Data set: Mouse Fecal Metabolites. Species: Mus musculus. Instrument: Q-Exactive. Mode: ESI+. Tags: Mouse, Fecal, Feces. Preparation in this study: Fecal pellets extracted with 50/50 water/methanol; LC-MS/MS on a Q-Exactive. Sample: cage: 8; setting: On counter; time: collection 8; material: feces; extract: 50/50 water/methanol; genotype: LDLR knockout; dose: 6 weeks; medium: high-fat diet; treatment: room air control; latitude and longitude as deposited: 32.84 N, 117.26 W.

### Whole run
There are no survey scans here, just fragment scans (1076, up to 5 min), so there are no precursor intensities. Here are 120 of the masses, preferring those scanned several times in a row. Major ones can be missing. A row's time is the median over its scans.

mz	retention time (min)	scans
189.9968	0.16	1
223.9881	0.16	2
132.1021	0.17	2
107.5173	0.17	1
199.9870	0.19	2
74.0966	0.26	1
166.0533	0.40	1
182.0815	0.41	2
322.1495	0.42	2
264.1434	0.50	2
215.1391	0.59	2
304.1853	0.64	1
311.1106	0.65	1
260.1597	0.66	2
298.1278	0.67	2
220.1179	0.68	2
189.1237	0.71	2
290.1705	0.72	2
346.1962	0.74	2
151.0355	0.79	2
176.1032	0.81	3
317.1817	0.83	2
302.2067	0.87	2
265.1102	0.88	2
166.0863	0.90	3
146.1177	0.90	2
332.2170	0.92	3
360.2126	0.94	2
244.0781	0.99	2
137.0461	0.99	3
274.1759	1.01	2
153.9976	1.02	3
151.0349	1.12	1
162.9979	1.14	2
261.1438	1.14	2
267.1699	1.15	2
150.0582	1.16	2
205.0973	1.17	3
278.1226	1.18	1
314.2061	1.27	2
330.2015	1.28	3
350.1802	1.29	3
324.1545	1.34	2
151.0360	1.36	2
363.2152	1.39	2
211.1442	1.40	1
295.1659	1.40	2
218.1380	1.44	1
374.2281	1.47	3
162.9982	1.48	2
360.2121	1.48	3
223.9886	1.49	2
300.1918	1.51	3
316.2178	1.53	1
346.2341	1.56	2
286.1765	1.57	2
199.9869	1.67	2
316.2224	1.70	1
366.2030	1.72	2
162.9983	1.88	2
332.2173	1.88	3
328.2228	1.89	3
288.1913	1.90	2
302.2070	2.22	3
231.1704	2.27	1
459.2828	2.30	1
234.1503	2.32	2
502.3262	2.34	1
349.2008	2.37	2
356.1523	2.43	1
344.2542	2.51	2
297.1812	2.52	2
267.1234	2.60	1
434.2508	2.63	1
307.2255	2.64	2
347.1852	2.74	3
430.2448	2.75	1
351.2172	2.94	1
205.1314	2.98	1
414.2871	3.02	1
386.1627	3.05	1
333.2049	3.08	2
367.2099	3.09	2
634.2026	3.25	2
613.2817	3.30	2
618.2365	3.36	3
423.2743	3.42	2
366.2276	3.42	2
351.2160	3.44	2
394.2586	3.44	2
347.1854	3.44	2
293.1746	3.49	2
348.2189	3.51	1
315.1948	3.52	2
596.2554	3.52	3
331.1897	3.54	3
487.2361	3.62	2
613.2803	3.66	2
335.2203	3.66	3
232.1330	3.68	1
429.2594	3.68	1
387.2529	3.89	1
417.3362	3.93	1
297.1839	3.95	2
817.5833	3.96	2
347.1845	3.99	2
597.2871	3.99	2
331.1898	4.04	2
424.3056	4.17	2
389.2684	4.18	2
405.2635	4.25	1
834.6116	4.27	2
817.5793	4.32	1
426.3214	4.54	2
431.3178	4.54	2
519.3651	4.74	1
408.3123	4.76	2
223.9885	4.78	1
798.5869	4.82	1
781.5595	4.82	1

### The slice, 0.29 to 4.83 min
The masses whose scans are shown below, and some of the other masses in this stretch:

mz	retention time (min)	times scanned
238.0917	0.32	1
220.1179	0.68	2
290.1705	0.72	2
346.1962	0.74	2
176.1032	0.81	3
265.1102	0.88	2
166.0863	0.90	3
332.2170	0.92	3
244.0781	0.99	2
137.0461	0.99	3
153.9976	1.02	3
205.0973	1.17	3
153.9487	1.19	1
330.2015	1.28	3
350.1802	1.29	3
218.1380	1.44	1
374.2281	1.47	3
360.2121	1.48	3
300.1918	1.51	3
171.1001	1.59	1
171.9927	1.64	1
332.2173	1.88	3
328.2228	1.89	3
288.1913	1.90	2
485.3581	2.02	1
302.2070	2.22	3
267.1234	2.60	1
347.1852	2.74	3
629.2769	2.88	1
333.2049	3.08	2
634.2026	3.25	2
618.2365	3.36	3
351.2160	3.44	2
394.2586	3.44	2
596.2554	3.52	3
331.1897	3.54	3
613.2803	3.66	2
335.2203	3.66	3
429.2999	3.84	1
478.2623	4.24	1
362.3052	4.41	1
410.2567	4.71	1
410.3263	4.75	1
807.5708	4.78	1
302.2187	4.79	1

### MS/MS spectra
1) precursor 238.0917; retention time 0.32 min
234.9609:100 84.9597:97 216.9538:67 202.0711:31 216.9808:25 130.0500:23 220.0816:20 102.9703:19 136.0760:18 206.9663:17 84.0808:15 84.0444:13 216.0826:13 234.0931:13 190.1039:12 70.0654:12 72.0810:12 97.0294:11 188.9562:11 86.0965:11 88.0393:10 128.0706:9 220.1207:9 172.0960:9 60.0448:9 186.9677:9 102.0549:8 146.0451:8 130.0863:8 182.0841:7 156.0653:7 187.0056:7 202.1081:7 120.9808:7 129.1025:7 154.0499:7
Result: Neutral losses: H2O to 220.0816, 2 H2O to 202.0711. By mass alone: 136.0760 C8H10NO+, 130.0500 C5H8NO3+, 102.0549 C4H8NO2+, 97.0294 C5H5O2+, 88.0393 C3H6NO2+, 84.0444 C4H6NO+, 72.0810 C4H10N+, 70.0654 C4H8N+, 60.0448 C2H6NO+. Commonly read as 136.0760 (tyrosine immonium), though other structures fit. Formula: undetermined. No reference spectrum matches.

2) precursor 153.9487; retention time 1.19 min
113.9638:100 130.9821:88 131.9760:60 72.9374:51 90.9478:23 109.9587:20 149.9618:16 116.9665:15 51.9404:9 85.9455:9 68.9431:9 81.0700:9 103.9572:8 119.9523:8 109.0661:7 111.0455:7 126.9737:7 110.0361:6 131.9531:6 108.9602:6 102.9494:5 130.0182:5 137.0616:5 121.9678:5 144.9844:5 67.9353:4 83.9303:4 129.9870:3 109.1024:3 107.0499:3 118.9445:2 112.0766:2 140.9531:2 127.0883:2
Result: Reads as inorganic or metal-containing ion.

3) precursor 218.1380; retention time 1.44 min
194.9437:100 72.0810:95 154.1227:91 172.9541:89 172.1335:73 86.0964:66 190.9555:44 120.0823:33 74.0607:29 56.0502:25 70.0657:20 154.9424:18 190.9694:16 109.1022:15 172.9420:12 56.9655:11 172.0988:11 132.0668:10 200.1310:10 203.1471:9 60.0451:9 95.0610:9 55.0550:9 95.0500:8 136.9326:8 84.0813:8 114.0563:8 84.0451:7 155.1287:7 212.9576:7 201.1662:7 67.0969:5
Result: Tentative composition C10H20NO4+. This spectrum alone may not be enough to confirm it.
Peak formulas, by exact mass: m/z 172.1335 C9H18NO2+ (loss of CH2O2); m/z 154.1227 C9H16NO+ (loss of CH2O2 + H2O); m/z 95.0500 C6H7O+; m/z 86.0964 C5H12N+; m/z 84.0813 C5H10N+; m/z 84.0451 C4H6NO+; m/z 74.0607 C3H8NO+; m/z 72.0810 C4H10N+; m/z 70.0657 C4H8N+; m/z 60.0451 C2H6NO+; m/z 56.0502 C3H6N+; m/z 55.0550 C4H7+

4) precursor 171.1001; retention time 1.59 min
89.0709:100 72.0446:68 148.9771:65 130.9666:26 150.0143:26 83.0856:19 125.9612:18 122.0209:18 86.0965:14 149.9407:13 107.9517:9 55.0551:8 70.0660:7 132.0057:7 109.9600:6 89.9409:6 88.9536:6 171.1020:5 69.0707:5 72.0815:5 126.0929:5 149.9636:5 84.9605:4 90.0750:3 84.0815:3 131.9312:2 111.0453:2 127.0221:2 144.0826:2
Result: By mass alone: 83.0856 C6H11+. Formula: undetermined. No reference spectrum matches.

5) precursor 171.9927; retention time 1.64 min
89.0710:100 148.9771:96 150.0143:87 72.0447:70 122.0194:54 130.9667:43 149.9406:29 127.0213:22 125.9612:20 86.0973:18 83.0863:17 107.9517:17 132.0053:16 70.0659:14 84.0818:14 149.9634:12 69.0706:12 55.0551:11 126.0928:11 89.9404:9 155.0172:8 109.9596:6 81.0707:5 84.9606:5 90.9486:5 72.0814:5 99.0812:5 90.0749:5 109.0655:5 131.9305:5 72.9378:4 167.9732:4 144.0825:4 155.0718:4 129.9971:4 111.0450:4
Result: Formula: undetermined. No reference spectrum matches.

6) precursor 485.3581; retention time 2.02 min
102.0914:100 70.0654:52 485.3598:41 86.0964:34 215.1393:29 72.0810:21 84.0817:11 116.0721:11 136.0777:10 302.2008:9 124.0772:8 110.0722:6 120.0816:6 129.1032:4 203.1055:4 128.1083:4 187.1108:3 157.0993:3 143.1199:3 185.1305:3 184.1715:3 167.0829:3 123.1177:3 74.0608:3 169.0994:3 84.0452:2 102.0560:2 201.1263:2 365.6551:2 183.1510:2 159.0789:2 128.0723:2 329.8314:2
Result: By mass alone: 120.0816 C8H10N+, 86.0964 C5H12N+, 84.0817 C5H10N+, 72.0810 C4H10N+, 70.0654 C4H8N+. Commonly read as 86.0964 (leucine or isoleucine immonium), 70.0654 (proline immonium), though other structures fit. Tentative formulas, best first: C26H49N2O6+ 0.43. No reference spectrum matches.

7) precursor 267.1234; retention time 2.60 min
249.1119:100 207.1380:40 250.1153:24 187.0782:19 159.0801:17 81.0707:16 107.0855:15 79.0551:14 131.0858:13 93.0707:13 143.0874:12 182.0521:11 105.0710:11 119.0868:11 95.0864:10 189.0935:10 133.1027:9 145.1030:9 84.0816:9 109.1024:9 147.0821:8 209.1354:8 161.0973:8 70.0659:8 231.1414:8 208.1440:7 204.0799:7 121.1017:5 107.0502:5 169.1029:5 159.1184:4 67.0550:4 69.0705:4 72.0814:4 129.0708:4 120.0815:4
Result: Tentative composition C14H19O5+.
Peak formulas, by exact mass: m/z 249.1119 C14H17O4+ (loss of H2O); m/z 159.0801 C11H11O+; m/z 131.0858 C10H11+; m/z 129.0708 C10H9+; m/z 121.1017 C9H13+; m/z 107.0855 C8H11+; m/z 95.0864 C7H11+; m/z 93.0707 C7H9+; m/z 81.0707 C6H9+; m/z 79.0551 C6H7+; m/z 69.0705 C5H9+; m/z 67.0550 C5H7+

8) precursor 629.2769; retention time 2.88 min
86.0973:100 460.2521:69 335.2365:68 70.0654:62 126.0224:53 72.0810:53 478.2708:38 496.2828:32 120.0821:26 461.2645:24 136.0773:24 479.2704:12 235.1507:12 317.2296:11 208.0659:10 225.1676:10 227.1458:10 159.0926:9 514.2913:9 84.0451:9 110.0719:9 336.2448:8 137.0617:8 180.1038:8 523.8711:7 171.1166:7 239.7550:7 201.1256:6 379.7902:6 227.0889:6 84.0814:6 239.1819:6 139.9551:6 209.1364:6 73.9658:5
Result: By mass alone: 171.1166 C13H15+, 86.0973 C5H12N+, 84.0814 C5H10N+, 84.0451 C4H6NO+, 72.0810 C4H10N+, 70.0654 C4H8N+. Commonly read as 86.0973 (leucine or isoleucine immonium), 70.0654 (proline immonium), though other structures fit. Formula: undetermined. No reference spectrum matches.

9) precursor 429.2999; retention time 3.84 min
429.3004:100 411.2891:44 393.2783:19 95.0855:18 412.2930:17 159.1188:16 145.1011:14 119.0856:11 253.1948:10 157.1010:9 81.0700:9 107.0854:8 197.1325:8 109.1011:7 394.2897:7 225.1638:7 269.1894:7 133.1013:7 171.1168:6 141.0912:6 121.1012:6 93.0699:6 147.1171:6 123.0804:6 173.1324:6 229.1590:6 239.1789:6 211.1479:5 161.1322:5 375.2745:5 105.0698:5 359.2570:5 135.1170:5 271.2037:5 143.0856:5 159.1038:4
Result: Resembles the [M+H-2H2O]+ spectrum of 3a,4b,7a-trihydroxy-5b-cholanoic acid (CC(CCC(=O)O)C1CCC2C3C(O)CC4C(O)C(O)CCC4(C)C3CCC12C, m/z 373.2737); the precursor differs by +C3H4O. Ion formula C27H41O4+. The link is tentative.
Peak formulas, by exact mass: m/z 429.3004 C27H41O4+ precursor; m/z 411.2891 C27H39O3+ (loss of H2O); m/z 393.2783 C27H37O2+ (loss of 2 H2O); m/z 269.1894 C19H25O+; m/z 229.1590 C16H21O+; m/z 225.1638 C17H21+; m/z 211.1479 C16H19+; m/z 173.1324 C13H17+; m/z 171.1168 C13H15+; m/z 161.1322 C12H17+; m/z 157.1010 C12H13+; m/z 147.1171 C11H15+; m/z 145.1011 C11H13+; m/z 143.0856 C11H11+; m/z 135.1170 C10H15+; m/z 133.1013 C10H13+; m/z 121.1012 C9H13+; m/z 119.0856 C9H11+; m/z 109.1011 C8H13+; m/z 107.0854 C8H11+; m/z 105.0698 C8H9+; m/z 95.0855 C7H11+

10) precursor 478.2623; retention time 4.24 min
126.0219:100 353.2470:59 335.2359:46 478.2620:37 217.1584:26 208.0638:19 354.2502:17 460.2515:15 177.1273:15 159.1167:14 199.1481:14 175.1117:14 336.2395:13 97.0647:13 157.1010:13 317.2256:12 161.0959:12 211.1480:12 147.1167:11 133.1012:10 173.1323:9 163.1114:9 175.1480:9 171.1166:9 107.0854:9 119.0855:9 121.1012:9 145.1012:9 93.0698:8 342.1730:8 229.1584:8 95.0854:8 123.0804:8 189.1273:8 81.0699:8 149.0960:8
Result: Level 3: related to the [M+H]+ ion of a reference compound, CC(CCC(=O)NCCS(=O)(=O)O)C1CCC2C3C=CC4CC(=O)CCC4(C)C3CC(O)C12C, with -H2O (-18.0106 Da). Ion formula C26H40NO5S+. Treat the relationship as a lead only.
Peak formulas, by exact mass: m/z 478.2620 C26H40NO5S+ precursor; m/z 460.2515 C26H38NO4S+ (loss of H2O); m/z 353.2470 C24H33O2+; m/z 335.2359 C24H31O+; m/z 317.2256 C24H29+; m/z 229.1584 C16H21O+; m/z 211.1480 C16H19+; m/z 208.0638 C7H14NO4S+; m/z 199.1481 C15H19+; m/z 175.1117 C12H15O+; m/z 173.1323 C13H17+; m/z 171.1166 C13H15+; m/z 159.1167 C12H15+; m/z 157.1010 C12H13+; m/z 149.0960 C10H13O+; m/z 147.1167 C11H15+; m/z 145.1012 C11H13+; m/z 133.1012 C10H13+; m/z 126.0219 C2H8NO3S+; m/z 123.0804 C8H11O+; m/z 121.1012 C9H13+; m/z 119.0855 C9H11+; m/z 107.0854 C8H11+; m/z 95.0854 C7H11+; m/z 93.0698 C7H9+; m/z 81.0699 C6H9+

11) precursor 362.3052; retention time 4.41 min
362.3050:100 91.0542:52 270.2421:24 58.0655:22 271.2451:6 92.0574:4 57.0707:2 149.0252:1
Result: Ion formula C23H40NO2+; adduct and structure open. Likely class: Benzene and substituted derivatives.
Peak formulas, by exact mass: m/z 362.3050 C23H40NO2+ precursor; m/z 270.2421 C16H32NO2+ (loss of C7H8); m/z 91.0542 C7H7+; m/z 58.0655 C3H8N+

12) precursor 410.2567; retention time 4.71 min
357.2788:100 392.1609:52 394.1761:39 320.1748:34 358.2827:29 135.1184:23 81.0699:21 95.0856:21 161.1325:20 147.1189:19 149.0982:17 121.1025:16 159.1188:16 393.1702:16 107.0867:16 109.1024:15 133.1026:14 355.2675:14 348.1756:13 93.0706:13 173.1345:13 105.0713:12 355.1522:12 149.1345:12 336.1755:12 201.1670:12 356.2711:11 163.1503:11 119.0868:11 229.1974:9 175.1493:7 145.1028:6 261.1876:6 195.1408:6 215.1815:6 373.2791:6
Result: By mass alone: 161.1325 C12H17+, 95.0856 C7H11+, 93.0706 C7H9+, 81.0699 C6H9+. Formula: undetermined. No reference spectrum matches.

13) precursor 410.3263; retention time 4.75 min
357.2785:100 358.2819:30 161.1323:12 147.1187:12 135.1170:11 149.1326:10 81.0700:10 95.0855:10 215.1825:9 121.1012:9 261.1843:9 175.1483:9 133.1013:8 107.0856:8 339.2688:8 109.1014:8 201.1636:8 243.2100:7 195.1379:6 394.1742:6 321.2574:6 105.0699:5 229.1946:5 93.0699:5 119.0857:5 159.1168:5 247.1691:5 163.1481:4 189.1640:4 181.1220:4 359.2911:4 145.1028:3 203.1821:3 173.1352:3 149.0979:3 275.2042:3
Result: [M+NH4]+ of Deoxycholic acid (C24H40O4); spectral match. CC(CCC(=O)O)C1CCC2C3CCC4CC(O)CCC4(C)C3CC(O)C12C The isomer ChenoDeoxyCholic acid (CC(CCC(=O)O)C1CCC2C3C(O)CC4CC(O)CCC4(C)C3CCC12C) fits about as well.
Peak formulas, by exact mass: m/z 357.2785 C24H37O2+ (loss of 2 H2O + NH3); m/z 339.2688 C24H35O+; m/z 321.2574 C24H33+; m/z 201.1636 C15H21+; m/z 195.1379 C12H19O2+; m/z 189.1640 C14H21+; m/z 181.1220 C11H17O2+; m/z 175.1483 C13H19+; m/z 163.1481 C12H19+; m/z 161.1323 C12H17+; m/z 159.1168 C12H15+; m/z 149.1326 C11H17+; m/z 135.1170 C10H15+; m/z 133.1013 C10H13+; m/z 121.1012 C9H13+; m/z 119.0857 C9H11+; m/z 109.1014 C8H13+; m/z 107.0856 C8H11+; m/z 105.0699 C8H9+; m/z 95.0855 C7H11+; m/z 93.0699 C7H9+; m/z 81.0700 C6H9+

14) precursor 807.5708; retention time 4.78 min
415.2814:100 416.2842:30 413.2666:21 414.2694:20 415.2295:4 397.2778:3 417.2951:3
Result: Elutes with scan 13, and the two masses fit one molecule, C24H40O4, as [M+NH4]+ there and [2M+Na]+ here. So this ion is probably C48H80NaO8+.
Peak formulas, by exact mass: m/z 415.2814 C24H40NaO4+; m/z 415.2295 C19H36NaO8+

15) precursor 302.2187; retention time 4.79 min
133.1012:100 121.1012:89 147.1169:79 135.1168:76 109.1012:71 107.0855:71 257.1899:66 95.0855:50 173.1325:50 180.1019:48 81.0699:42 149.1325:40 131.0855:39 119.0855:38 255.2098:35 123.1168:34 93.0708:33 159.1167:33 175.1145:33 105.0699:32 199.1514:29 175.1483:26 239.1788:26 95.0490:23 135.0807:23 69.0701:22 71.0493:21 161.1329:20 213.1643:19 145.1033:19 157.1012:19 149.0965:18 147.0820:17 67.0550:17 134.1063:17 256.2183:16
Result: By mass alone: 149.1325 C11H17+, 149.0965 C10H13O+, 147.1169 C11H15+, 135.1168 C10H15+, 135.0807 C9H11O+, 133.1012 C10H13+, 123.1168 C9H15+, 121.1012 C9H13+, 119.0855 C9H11+, 109.1012 C8H13+, 107.0855 C8H11+, 105.0699 C8H9+, 95.0855 C7H11+, 93.0708 C7H9+, 81.0699 C6H9+, 71.0493 C4H7O+, 69.0701 C5H9+, 67.0550 C5H7+. Formula: undetermined. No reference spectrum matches.

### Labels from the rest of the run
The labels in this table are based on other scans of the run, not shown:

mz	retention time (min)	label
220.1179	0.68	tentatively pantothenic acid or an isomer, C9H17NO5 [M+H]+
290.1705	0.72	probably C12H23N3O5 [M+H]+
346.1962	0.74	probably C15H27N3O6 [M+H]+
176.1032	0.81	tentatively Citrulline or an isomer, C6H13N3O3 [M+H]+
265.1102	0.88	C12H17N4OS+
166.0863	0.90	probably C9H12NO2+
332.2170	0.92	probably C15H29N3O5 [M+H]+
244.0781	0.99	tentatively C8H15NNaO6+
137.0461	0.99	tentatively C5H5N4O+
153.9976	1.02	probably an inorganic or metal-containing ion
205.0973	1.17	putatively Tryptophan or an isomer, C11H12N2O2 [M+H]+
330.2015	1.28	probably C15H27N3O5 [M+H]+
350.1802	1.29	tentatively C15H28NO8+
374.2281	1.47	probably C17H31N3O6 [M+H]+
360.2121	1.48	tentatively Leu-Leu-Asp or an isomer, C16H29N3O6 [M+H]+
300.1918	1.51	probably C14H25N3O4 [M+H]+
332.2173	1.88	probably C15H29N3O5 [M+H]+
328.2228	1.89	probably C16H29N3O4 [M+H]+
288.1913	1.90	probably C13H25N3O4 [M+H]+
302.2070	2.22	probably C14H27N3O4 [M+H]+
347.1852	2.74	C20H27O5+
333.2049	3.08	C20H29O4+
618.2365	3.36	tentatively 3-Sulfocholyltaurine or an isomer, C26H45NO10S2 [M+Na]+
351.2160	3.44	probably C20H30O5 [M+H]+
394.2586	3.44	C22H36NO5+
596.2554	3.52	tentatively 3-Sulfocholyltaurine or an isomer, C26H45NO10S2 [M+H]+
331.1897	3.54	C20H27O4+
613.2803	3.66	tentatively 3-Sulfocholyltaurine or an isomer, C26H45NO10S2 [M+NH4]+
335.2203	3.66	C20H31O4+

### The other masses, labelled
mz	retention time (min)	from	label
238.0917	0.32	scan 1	unlabelled
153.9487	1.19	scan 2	probably an inorganic or metal-containing ion
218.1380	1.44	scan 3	tentatively C10H20NO4+
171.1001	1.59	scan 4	unlabelled
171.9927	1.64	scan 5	unlabelled
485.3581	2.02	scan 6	unlabelled
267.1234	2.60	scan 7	tentatively C14H19O5+
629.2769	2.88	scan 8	unlabelled
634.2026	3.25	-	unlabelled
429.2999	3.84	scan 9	C27H41O4+
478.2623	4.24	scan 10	C26H40NO5S+
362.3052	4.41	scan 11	C23H40NO2+
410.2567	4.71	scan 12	unlabelled
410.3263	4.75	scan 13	putatively Deoxycholic acid or an isomer, C24H40O4 [M+NH4]+
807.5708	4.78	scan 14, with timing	probably [2M+Na]+ of the molecule that gives 410.3263 (putatively Deoxycholic acid or an isomer)
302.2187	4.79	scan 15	unlabelled

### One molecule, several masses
- At 4.75 min, 2 masses probably come from one molecule, putatively Deoxycholic acid or an isomer (C24H40O4): 410.3263 [M+NH4]+ and 807.5708 [2M+Na]+.